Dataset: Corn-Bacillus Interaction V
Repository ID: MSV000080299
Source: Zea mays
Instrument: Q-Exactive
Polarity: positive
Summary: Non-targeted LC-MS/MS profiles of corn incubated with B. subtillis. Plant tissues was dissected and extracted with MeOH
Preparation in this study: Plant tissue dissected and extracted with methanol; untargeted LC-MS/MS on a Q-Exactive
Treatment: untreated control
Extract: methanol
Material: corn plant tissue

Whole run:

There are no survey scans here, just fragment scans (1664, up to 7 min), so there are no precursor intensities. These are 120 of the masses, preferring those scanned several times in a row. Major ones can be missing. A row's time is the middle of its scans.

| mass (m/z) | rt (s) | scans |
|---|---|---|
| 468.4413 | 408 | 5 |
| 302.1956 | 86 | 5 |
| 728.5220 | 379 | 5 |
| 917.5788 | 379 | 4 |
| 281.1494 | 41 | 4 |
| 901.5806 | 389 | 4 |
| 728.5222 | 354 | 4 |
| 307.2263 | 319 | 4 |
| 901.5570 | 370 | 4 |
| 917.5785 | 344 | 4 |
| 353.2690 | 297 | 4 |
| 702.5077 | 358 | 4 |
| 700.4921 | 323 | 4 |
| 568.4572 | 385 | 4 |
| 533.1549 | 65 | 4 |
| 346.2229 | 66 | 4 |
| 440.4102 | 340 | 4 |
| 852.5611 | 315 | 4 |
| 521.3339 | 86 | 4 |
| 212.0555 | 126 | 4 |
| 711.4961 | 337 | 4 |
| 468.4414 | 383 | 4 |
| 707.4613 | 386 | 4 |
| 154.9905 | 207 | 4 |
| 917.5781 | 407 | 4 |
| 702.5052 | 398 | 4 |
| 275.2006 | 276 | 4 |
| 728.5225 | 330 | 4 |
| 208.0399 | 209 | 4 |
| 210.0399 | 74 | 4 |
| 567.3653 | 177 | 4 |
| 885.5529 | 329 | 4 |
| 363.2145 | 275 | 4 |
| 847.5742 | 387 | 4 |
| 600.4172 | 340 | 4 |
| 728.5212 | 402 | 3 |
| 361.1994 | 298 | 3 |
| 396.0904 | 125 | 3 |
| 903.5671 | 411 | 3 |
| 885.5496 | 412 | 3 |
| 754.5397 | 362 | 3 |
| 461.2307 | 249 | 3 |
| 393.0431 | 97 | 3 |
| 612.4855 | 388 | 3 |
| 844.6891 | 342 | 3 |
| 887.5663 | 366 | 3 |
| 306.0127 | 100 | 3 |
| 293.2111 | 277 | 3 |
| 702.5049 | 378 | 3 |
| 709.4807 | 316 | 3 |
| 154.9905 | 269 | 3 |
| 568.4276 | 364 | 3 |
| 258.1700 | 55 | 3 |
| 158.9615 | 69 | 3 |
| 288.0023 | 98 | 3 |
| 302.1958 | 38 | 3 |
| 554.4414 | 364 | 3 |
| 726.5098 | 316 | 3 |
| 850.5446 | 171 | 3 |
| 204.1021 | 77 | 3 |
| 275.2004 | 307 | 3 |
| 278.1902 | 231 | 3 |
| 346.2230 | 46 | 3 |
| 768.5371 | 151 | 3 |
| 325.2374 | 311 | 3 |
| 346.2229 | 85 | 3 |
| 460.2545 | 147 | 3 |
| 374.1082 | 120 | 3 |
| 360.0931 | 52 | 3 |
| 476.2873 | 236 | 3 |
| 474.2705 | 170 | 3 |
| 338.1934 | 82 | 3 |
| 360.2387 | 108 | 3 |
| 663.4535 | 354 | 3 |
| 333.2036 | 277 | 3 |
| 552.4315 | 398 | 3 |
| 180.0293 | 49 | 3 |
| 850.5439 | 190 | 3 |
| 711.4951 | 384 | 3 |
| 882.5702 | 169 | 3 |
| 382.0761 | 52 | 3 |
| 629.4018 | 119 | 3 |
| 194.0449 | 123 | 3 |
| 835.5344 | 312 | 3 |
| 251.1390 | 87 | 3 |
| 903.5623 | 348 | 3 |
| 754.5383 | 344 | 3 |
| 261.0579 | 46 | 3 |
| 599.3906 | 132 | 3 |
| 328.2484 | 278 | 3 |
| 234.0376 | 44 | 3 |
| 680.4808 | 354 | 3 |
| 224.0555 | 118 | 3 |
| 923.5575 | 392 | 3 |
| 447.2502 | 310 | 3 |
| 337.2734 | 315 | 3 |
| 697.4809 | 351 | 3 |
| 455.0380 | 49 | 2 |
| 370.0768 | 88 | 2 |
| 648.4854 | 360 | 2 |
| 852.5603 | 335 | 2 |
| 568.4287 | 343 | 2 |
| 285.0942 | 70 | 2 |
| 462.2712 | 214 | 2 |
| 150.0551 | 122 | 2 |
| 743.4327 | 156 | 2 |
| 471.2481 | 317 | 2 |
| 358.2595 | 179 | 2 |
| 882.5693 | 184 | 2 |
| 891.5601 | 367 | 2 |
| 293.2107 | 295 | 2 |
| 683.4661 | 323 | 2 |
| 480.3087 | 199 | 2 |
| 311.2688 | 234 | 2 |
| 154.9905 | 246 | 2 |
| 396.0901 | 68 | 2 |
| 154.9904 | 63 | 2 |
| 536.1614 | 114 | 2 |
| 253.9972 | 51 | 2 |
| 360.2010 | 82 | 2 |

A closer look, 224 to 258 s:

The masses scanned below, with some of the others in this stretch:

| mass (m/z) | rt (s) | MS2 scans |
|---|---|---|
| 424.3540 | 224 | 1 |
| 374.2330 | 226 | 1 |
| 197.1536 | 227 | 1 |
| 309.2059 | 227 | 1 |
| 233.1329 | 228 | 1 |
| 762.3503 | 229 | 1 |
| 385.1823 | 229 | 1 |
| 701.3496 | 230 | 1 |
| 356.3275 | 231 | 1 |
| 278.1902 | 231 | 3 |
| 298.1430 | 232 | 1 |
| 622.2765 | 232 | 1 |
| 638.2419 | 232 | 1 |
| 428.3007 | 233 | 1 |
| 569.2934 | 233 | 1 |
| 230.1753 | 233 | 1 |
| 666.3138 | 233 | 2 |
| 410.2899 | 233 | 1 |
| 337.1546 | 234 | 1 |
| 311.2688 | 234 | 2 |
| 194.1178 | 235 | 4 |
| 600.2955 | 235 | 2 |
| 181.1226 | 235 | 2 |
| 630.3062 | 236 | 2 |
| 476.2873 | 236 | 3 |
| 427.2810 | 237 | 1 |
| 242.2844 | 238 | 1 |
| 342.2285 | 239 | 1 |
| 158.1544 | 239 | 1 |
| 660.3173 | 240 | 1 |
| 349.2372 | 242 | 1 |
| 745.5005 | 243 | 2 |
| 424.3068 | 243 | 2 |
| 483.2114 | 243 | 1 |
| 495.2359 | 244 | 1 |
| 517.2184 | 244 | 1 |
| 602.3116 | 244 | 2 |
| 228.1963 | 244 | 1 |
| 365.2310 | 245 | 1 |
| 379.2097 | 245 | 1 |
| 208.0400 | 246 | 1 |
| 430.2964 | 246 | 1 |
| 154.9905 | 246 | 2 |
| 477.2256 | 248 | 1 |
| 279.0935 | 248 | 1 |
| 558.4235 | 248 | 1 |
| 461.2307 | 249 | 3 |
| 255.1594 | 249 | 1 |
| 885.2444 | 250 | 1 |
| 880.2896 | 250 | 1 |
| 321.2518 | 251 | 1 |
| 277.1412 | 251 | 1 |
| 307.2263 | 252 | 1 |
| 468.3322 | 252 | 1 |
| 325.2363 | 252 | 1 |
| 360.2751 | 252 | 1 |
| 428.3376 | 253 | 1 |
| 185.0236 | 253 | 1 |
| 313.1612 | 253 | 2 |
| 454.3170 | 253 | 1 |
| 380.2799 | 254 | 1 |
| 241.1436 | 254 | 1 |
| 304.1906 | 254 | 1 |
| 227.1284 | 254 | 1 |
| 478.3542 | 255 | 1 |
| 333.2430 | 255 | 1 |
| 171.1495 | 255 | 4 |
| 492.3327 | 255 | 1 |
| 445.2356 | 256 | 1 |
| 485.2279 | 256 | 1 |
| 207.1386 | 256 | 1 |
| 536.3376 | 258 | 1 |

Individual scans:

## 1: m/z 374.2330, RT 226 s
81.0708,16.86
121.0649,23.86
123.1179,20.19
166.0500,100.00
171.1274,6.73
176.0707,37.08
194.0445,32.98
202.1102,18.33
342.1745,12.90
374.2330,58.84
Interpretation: Ion formula probably C22H32NO4+. Confidence 0.87.
Peak formulas, by exact mass:
- 81.0708 C6H9+
- 121.0649 C8H9O+
- 166.0500 C8H8NO3+
- 176.0707 C10H10NO2+ (C12H22O2 lost)
- 194.0445 C9H8NO4+ (C13H24 lost)
- 374.2330 C22H32NO4+ (precursor)

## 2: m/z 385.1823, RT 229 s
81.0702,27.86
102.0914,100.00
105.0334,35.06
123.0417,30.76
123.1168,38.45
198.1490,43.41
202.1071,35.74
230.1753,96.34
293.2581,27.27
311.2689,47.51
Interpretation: Low-mass fragments fit 81.0702 C6H9+.

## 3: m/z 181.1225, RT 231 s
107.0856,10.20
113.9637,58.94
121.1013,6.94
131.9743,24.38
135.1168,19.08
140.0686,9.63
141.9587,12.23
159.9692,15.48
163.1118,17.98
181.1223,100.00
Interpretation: Ion C11H17O2+, likely [M+H]+ of C11H16O2; structure open.

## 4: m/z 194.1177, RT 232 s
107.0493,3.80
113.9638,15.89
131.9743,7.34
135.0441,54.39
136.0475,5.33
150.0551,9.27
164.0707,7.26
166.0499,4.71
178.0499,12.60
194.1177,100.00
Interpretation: Ion C11H16NO2+, likely [M+H]+ of C11H15NO2; structure open. Confidence 0.73.
Peak formulas, by exact mass:
- 107.0493 C7H7O+ (C4H9NO lost)
- 135.0441 C8H7O2+ (C3H9N lost)
- 150.0551 C8H8NO2+ (C3H8 lost)
- 164.0707 C9H10NO2+ (C2H6 lost)
- 194.1177 C11H16NO2+ (precursor)

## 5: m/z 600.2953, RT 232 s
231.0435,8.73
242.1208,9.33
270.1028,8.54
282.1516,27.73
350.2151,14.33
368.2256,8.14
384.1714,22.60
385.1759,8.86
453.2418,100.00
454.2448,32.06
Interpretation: Ion formula probably C28H46N3O9S+. A better scan would help confirm this. Confidence 0.66.
Peak formulas, by exact mass:
- 242.1208 C12H20NO2S+
- 270.1028 C18H12N3+
- 282.1516 C15H24NO2S+
- 350.2151 C20H32NO2S+
- 368.2256 C20H34NO3S+
- 384.1714 C18H28N2O5S+•
- 453.2418 C23H37N2O5S+ (C5H9NO4 lost)

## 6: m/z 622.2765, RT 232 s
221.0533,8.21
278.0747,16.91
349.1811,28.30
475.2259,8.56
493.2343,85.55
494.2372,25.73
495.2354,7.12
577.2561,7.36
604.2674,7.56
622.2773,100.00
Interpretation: Losses from the precursor: C5H7NO3 to 493.2343. Candidate ion formulas, none certain: C33H40N3O9+ 0.15.

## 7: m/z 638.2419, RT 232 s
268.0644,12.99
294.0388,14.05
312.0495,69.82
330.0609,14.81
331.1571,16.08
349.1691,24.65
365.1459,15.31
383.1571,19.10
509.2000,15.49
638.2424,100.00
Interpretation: Losses from the precursor: C5H7NO3 to 509.2000.

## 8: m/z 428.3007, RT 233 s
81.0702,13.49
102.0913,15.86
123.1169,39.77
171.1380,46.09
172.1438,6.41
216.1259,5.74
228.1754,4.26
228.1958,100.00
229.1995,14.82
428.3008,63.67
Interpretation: Ion formula probably C23H42NO6+. Confidence 0.57.
Peak formulas, by exact mass:
- 81.0702 C6H9+
- 102.0913 C5H12NO+
- 171.1380 C10H19O2+
- 228.1754 C16H22N+
- 228.1958 C13H26NO2+
- 428.3008 C23H42NO6+ (precursor)

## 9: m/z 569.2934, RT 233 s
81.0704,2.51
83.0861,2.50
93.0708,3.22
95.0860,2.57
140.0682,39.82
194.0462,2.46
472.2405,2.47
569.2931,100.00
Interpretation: Low-mass fragments fit 95.0860 C7H11+, 93.0708 C7H9+, 83.0861 C6H11+, 81.0704 C6H9+.

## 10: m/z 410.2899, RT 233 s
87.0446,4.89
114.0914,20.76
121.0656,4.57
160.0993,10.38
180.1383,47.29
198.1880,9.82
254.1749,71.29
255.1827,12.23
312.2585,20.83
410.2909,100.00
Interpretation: Ion formula probably C23H40NO5+. A better scan would help confirm this. Confidence 0.76.
Peak formulas, by exact mass:
- 87.0446 C4H7O2+
- 114.0914 C6H12NO+
- 121.0656 C8H9O+
- 180.1383 C11H18NO+
- 254.1749 C14H24NO3+ (C9H16O2 lost)
- 410.2909 C23H40NO5+ (precursor)

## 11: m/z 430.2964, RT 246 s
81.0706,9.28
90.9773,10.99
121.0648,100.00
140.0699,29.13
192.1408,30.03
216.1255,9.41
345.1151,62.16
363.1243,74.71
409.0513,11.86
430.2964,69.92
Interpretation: Ion formula probably C26H40NO4+.

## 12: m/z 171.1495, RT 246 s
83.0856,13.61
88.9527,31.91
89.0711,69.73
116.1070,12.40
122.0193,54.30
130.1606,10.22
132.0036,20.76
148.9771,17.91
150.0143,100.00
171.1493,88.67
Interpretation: Ion formula probably C9H19N2O+. Possibly formed in the source. Much of the strong signal is not assigned to this ion.

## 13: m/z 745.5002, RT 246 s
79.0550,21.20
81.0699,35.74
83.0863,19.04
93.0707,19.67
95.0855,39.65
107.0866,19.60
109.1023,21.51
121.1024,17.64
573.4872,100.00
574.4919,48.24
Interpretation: Ion C40H74O10P+, likely [M+H]+ of C40H73O10P; structure open. A better scan would help confirm this. Confidence 0.87.
Peak formulas, by exact mass:
- 79.0550 C6H7+
- 81.0699 C6H9+
- 83.0863 C6H11+
- 93.0707 C7H9+
- 95.0855 C7H11+
- 573.4872 C37H65O4+ (C3H9O6P lost)

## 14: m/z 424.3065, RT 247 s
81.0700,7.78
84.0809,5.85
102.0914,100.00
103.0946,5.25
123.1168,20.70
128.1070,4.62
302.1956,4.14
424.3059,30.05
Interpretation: Ion C24H42NO5+, likely [M+H]+ of C24H41NO5; structure open. Confidence 0.89.
Peak formulas, by exact mass:
- 81.0700 C6H9+
- 84.0809 C5H10N+
- 102.0914 C5H12NO+
- 128.1070 C7H14NO+
- 302.1956 C15H28NO5+ (C9H14 lost)
- 424.3059 C24H42NO5+ (precursor)

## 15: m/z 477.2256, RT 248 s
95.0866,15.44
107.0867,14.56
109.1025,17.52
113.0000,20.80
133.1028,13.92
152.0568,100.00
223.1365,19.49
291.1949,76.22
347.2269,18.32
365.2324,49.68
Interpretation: Ion formula probably C24H33N2O8+. This spectrum alone may not be enough to confirm it. Confidence 0.60.
Peak formulas, by exact mass:
- 95.0866 C7H11+
- 223.1365 C16H17N+•
- 291.1949 C18H27O3+ (C6H6N2O5 lost)
- 365.2324 C21H33O5+ (C3N2O3 lost)

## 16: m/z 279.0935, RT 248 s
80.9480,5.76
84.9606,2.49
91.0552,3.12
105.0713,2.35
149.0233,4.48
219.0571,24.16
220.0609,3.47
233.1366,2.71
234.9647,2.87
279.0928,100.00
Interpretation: Ion formula probably C18H16OP+.

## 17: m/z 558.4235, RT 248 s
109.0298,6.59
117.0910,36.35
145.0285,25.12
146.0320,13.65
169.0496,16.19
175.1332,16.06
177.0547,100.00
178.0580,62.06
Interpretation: [M+NH4]+ of C27H56O10; best candidate, uncertain: PPG (9), CC(O)COC(C)COC(C)COC(C)COC(C)COC(C)COC(C)COC(C)COC(C)CO. Confidence 0.53.
Structure candidates for C27H56O10 [M+NH4]+, most likely first:
- PPG (9), CC(O)COC(C)COC(C)COC(C)COC(C)COC(C)COC(C)COC(C)COC(C)CO (0.53)
- other (0.47)
Peak formulas, by exact mass:
- 117.0910 C6H13O2+
- 145.0285 C9H5O2+
- 169.0496 C8H9O4+
- 175.1332 C9H19O3+
- 177.0547 C10H9O3+

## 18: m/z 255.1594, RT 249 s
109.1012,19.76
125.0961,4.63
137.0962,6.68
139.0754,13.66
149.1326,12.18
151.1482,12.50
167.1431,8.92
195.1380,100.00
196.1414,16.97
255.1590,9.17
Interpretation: Ion C14H23O4+, likely [M+H]+ of C14H22O4; structure open. Confidence 0.89.
Peak formulas, by exact mass:
- 109.1012 C8H13+ (C6H10O4 lost)
- 125.0961 C8H13O+ (C6H10O3 lost)
- 137.0962 C9H13O+ (C5H10O3 lost)
- 139.0754 C8H11O2+ (C6H12O2 lost)
- 149.1326 C11H17+ (C3H6O4 lost)
- 151.1482 C11H19+ (C3H4O4 lost)
- 167.1431 C11H19O+ (C3H4O3 lost)
- 195.1380 C12H19O2+ (C2H4O2 lost)
- 255.1590 C14H23O4+ (precursor)

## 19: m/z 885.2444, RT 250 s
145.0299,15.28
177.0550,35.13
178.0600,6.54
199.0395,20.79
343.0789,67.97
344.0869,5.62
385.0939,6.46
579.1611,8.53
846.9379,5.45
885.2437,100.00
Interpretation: Tentatively COc1cc(C=CC(=O)OCC2OC(COC(C)=O)(OC3OC(COC(C)=O)C(O)C(OC(C)=O)C3OC(C)=O)C(OC(=O)C=Cc3ccc(O)c(OC)c3)C2O)ccc1O or a related isomer (C40H46O21, [M+Na]+). Confidence 0.53.
Peak formulas, by exact mass:
- 177.0550 C10H9O3+
- 199.0395 C12H7O3+
- 343.0789 C16H16NaO7+
- 579.1611 C32H28NaO9+
- 885.2437 C40H46NaO21+ (precursor)

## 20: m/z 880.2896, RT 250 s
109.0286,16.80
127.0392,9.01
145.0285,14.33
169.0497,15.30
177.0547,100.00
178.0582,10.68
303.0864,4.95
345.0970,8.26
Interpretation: Elutes with scan 19, and the two masses fit one molecule, C40H46O21, as [M+Na]+ there and [M+NH4]+ here. Tentatively COc1cc(C=CC(=O)OCC2OC(COC(C)=O)(OC3OC(COC(C)=O)C(O)C(OC(C)=O)C3OC(C)=O)C(OC(=O)C=Cc3ccc(O)c(OC)c3)C2O)ccc1O or a related isomer (C40H46O21, [M+NH4]+). Confidence 0.53. Likely class: Carboxylic acids and derivatives.
Peak formulas, by exact mass:
- 109.0286 C6H5O2+
- 127.0392 C6H7O3+
- 145.0285 C9H5O2+
- 169.0497 C8H9O4+
- 177.0547 C10H9O3+
- 303.0864 C16H15O6+
- 345.0970 C18H17O7+

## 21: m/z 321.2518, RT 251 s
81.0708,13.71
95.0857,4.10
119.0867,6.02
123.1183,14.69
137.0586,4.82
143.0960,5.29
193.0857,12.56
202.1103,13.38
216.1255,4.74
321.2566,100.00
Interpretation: Low-mass fragments fit 95.0857 C7H11+, 81.0708 C6H9+.

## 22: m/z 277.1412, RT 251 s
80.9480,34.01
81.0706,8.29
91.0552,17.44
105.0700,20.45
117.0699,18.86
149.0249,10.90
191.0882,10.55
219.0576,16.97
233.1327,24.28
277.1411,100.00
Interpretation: Comes out with scan 18, and the two masses fit one molecule, C14H22O4, as [M+H]+ there and [M+Na]+ here. That would make the ion C14H22NaO4+.

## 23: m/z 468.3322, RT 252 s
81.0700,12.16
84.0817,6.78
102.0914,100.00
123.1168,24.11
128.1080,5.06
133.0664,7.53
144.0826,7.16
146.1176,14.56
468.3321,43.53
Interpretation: Low-mass fragments fit 128.1080 C7H14NO+, 84.0817 C5H10N+, 81.0700 C6H9+.

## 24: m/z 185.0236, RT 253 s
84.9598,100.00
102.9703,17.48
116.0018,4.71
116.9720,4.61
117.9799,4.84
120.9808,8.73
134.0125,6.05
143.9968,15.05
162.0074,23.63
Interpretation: Likely calcium adduct ion: CaC5H9N2O3+. Confidence 0.93.

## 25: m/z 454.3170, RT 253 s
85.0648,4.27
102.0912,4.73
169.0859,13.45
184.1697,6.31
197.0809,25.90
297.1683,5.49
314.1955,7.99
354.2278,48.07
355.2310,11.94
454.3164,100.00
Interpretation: Candidate ion formulas, none certain: C25H44NO6+ 0.68. Assuming C25H44NO6+: assigned ions: 354.2278 C19H32NO5+, 314.1955 C16H28NO5+, 297.1683 C16H25O5+, 197.0809 C10H13O4+, 184.1697 C11H22NO+, 169.0859 C9H13O3+, 102.0912 C5H12NO+, 85.0648 C5H9O+.

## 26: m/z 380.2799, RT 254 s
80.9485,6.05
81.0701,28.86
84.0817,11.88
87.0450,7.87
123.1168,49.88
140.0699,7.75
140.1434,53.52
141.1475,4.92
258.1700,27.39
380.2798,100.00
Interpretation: Ion formula probably C22H38NO4+. Confidence 0.73.
Peak formulas, by exact mass:
- 81.0701 C6H9+
- 84.0817 C5H10N+
- 87.0450 C4H7O2+
- 140.0699 C7H10NO2+
- 140.1434 C9H18N+
- 258.1700 C13H24NO4+ (C9H14 lost)
- 380.2798 C22H38NO4+ (precursor)

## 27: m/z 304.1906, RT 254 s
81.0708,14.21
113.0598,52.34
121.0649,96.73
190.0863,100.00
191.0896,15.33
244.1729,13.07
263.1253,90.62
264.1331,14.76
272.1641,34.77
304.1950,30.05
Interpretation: Ion formula probably C18H26NO3+. Confidence 0.76.
Peak formulas, by exact mass:
- 81.0708 C6H9+
- 113.0598 C6H9O2+ (C12H17NO lost)
- 121.0649 C8H9O+ (C10H17NO2 lost)
- 190.0863 C11H12NO2+ (C7H14O lost)
- 272.1641 C17H22NO2+ (CH4O lost)

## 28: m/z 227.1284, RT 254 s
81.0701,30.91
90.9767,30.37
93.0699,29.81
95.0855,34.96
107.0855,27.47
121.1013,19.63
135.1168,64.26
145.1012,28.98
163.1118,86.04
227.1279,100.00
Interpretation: Ion C12H19O4+, likely [M+H]+ of C12H18O4; structure open. Confidence 0.89.
Peak formulas, by exact mass:
- 81.0701 C6H9+ (C6H10O4 lost)
- 93.0699 C7H9+ (C5H10O4 lost)
- 95.0855 C7H11+ (C5H8O4 lost)
- 107.0855 C8H11+ (C4H8O4 lost)
- 121.1013 C9H13+ (C3H6O4 lost)
- 135.1168 C10H15+ (C2H4O4 lost)
- 145.1012 C11H13+
- 163.1118 C11H15O+ (CH2O2 + H2O lost)
- 227.1279 C12H19O4+ (precursor)

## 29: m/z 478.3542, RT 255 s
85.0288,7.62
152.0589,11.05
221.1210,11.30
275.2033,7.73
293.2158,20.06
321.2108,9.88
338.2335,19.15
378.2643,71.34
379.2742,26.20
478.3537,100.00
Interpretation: Low-mass fragments fit 85.0288 C4H5O2+.

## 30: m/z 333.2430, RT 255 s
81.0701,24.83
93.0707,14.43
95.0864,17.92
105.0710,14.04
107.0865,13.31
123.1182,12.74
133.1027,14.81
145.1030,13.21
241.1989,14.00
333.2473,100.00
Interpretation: Low-mass fragments fit 107.0865 C8H11+, 95.0864 C7H11+, 93.0707 C7H9+, 81.0701 C6H9+.

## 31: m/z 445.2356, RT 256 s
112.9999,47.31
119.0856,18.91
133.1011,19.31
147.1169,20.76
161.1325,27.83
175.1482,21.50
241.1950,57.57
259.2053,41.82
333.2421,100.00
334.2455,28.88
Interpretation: Ion C22H38O7P+, likely [M+H]+ of C22H37O7P; structure open. Confidence 0.85.
Structure candidates for C22H37O7P [M+H]+, most likely first:
- CCC=CCC=CCC=CCC=CCCCCC(=O)OCC(O)COP(=O)(O)OC (in silico) (0.08)
- CCC=CCC=CCC=CCC=CCCCCC(=O)OC(CO)COP(=O)(O)OC (in silico) (0.03)
- other (0.89)
Peak formulas, by exact mass:
- 112.9999 CH6O4P+
- 119.0856 C9H11+
- 133.1011 C10H13+
- 147.1169 C11H15+
- 161.1325 C12H17+
- 175.1482 C13H19+
- 241.1950 C18H25+
- 259.2053 C18H27O+ (C4H11O6P lost)
- 333.2421 C21H33O3+ (CH5O4P lost)

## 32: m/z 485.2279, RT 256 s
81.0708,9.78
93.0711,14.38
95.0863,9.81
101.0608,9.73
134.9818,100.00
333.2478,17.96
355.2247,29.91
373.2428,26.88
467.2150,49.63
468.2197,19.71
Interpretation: Low-mass fragments fit 101.0608 C5H9O2+, 95.0863 C7H11+, 81.0708 C6H9+.

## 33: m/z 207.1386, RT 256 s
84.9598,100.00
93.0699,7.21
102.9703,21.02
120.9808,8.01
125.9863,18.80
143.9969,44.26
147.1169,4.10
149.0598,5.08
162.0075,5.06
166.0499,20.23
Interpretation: Ion formula C13H19O2+; adduct and structure open. A better scan would help confirm this. Much of the strong signal is not assigned to this ion.

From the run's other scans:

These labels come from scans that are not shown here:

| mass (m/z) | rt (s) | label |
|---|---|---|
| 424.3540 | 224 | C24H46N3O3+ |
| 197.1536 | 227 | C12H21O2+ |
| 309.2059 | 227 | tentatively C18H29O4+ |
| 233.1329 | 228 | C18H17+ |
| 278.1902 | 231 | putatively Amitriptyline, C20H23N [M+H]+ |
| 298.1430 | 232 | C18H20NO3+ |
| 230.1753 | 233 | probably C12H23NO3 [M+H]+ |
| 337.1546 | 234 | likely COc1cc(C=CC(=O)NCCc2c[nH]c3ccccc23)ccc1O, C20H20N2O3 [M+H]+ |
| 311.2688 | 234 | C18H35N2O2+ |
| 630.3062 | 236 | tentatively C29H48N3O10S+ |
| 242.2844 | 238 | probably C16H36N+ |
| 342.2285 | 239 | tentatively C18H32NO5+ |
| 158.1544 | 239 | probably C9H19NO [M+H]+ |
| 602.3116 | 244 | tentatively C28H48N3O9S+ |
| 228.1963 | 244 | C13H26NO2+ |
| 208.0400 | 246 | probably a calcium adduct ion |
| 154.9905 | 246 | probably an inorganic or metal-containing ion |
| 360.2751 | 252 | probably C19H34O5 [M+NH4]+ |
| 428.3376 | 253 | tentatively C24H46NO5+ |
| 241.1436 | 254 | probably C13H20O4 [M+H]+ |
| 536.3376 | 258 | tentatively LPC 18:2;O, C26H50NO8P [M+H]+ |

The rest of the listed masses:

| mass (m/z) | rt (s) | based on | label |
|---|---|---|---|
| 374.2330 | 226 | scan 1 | tentatively C22H32NO4+ |
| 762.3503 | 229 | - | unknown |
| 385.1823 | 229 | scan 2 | unknown |
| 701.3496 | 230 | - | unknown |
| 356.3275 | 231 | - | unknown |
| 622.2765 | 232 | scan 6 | unknown |
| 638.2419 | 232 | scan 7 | unknown |
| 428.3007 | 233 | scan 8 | tentatively C23H42NO6+ |
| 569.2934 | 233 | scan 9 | unknown |
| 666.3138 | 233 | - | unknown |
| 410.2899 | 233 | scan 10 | tentatively C23H40NO5+ |
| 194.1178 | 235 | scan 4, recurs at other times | probably C11H15NO2 [M+H]+ (perhaps background, or a peak's tail) |
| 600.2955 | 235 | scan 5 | tentatively C28H46N3O9S+ |
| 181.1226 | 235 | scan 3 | probably C11H16O2 [M+H]+ |
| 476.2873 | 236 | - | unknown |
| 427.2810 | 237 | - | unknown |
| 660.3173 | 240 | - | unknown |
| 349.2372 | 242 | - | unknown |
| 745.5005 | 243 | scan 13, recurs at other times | probably C40H73O10P [M+H]+ (perhaps background, or a peak's tail) |
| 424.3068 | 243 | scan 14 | probably C24H41NO5 [M+H]+ |
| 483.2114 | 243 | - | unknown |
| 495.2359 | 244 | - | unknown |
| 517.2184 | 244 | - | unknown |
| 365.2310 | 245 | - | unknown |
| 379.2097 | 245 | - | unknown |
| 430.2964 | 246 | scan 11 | tentatively C26H40NO4+ |
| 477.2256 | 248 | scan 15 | tentatively C24H33N2O8+ |
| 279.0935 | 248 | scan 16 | tentatively C18H16OP+ |
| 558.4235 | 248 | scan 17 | tentatively PPG (9), C27H56O10 [M+NH4]+, usually a lab contaminant |
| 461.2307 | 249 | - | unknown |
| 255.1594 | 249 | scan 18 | probably C14H22O4 [M+H]+ |
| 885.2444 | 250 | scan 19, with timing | probably [M+Na]+ of the molecule that gives 880.2896 (C40H46O21) |
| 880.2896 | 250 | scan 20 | tentatively COc1cc(C=CC(=O)OCC2OC(COC(C)=O)(OC3OC(COC(C)=O)C(O)C(OC(C)=O)C3OC(C)=O)C(OC(=O)C=Cc3ccc(O)c(OC)c3)C2O)ccc1O or an isomer, C40H46O21 [M+NH4]+ |
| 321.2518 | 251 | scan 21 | unknown |
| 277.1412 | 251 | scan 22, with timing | probably [M+Na]+ of the molecule that gives 255.1594 (C14H22O4) |
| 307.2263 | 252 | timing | probably [M+H-2H2O]+ of the molecule that gives 360.2751 (C19H34O5) |
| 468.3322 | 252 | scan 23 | unknown |
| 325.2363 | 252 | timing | probably [M+H-H2O]+ of the molecule that gives 360.2751 (C19H34O5) |
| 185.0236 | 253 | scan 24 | probably a calcium adduct ion |
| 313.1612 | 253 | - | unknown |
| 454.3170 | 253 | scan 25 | unknown |
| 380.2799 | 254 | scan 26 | tentatively C22H38NO4+ |
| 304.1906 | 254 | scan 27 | tentatively C18H26NO3+ |
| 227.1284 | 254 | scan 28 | probably C12H18O4 [M+H]+ |
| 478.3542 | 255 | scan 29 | unknown |
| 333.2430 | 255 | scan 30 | unknown |
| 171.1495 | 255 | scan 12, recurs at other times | tentatively C9H19N2O+ (the spectrum may be mixed) (perhaps background, or a peak's tail) |
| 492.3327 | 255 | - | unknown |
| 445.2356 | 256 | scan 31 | probably C22H37O7P [M+H]+ |
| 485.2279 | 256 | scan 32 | unknown |
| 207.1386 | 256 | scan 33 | probably C13H19O2+ (the spectrum may be mixed) |

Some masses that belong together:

- At 249 s, 2 masses probably come from one molecule, C14H22O4: 255.1594 [M+H]+ and 277.1412 [M+Na]+.
- At 250 s, 2 masses probably come from one molecule, tentatively COc1cc(C=CC(=O)OCC2OC(COC(C)=O)(OC3OC(COC(C)=O)C(O)C(OC(C)=O)C3OC(C)=O)C(OC(=O)C=Cc3ccc(O)c(OC)c3)C2O)ccc1O or an isomer (C40H46O21): 880.2896 [M+NH4]+ and 885.2444 [M+Na]+.
- At 252 s, 3 masses probably come from one molecule, C19H34O5: 360.2751 [M+NH4]+, 325.2363 [M+H-H2O]+ and 307.2263 [M+H-2H2O]+.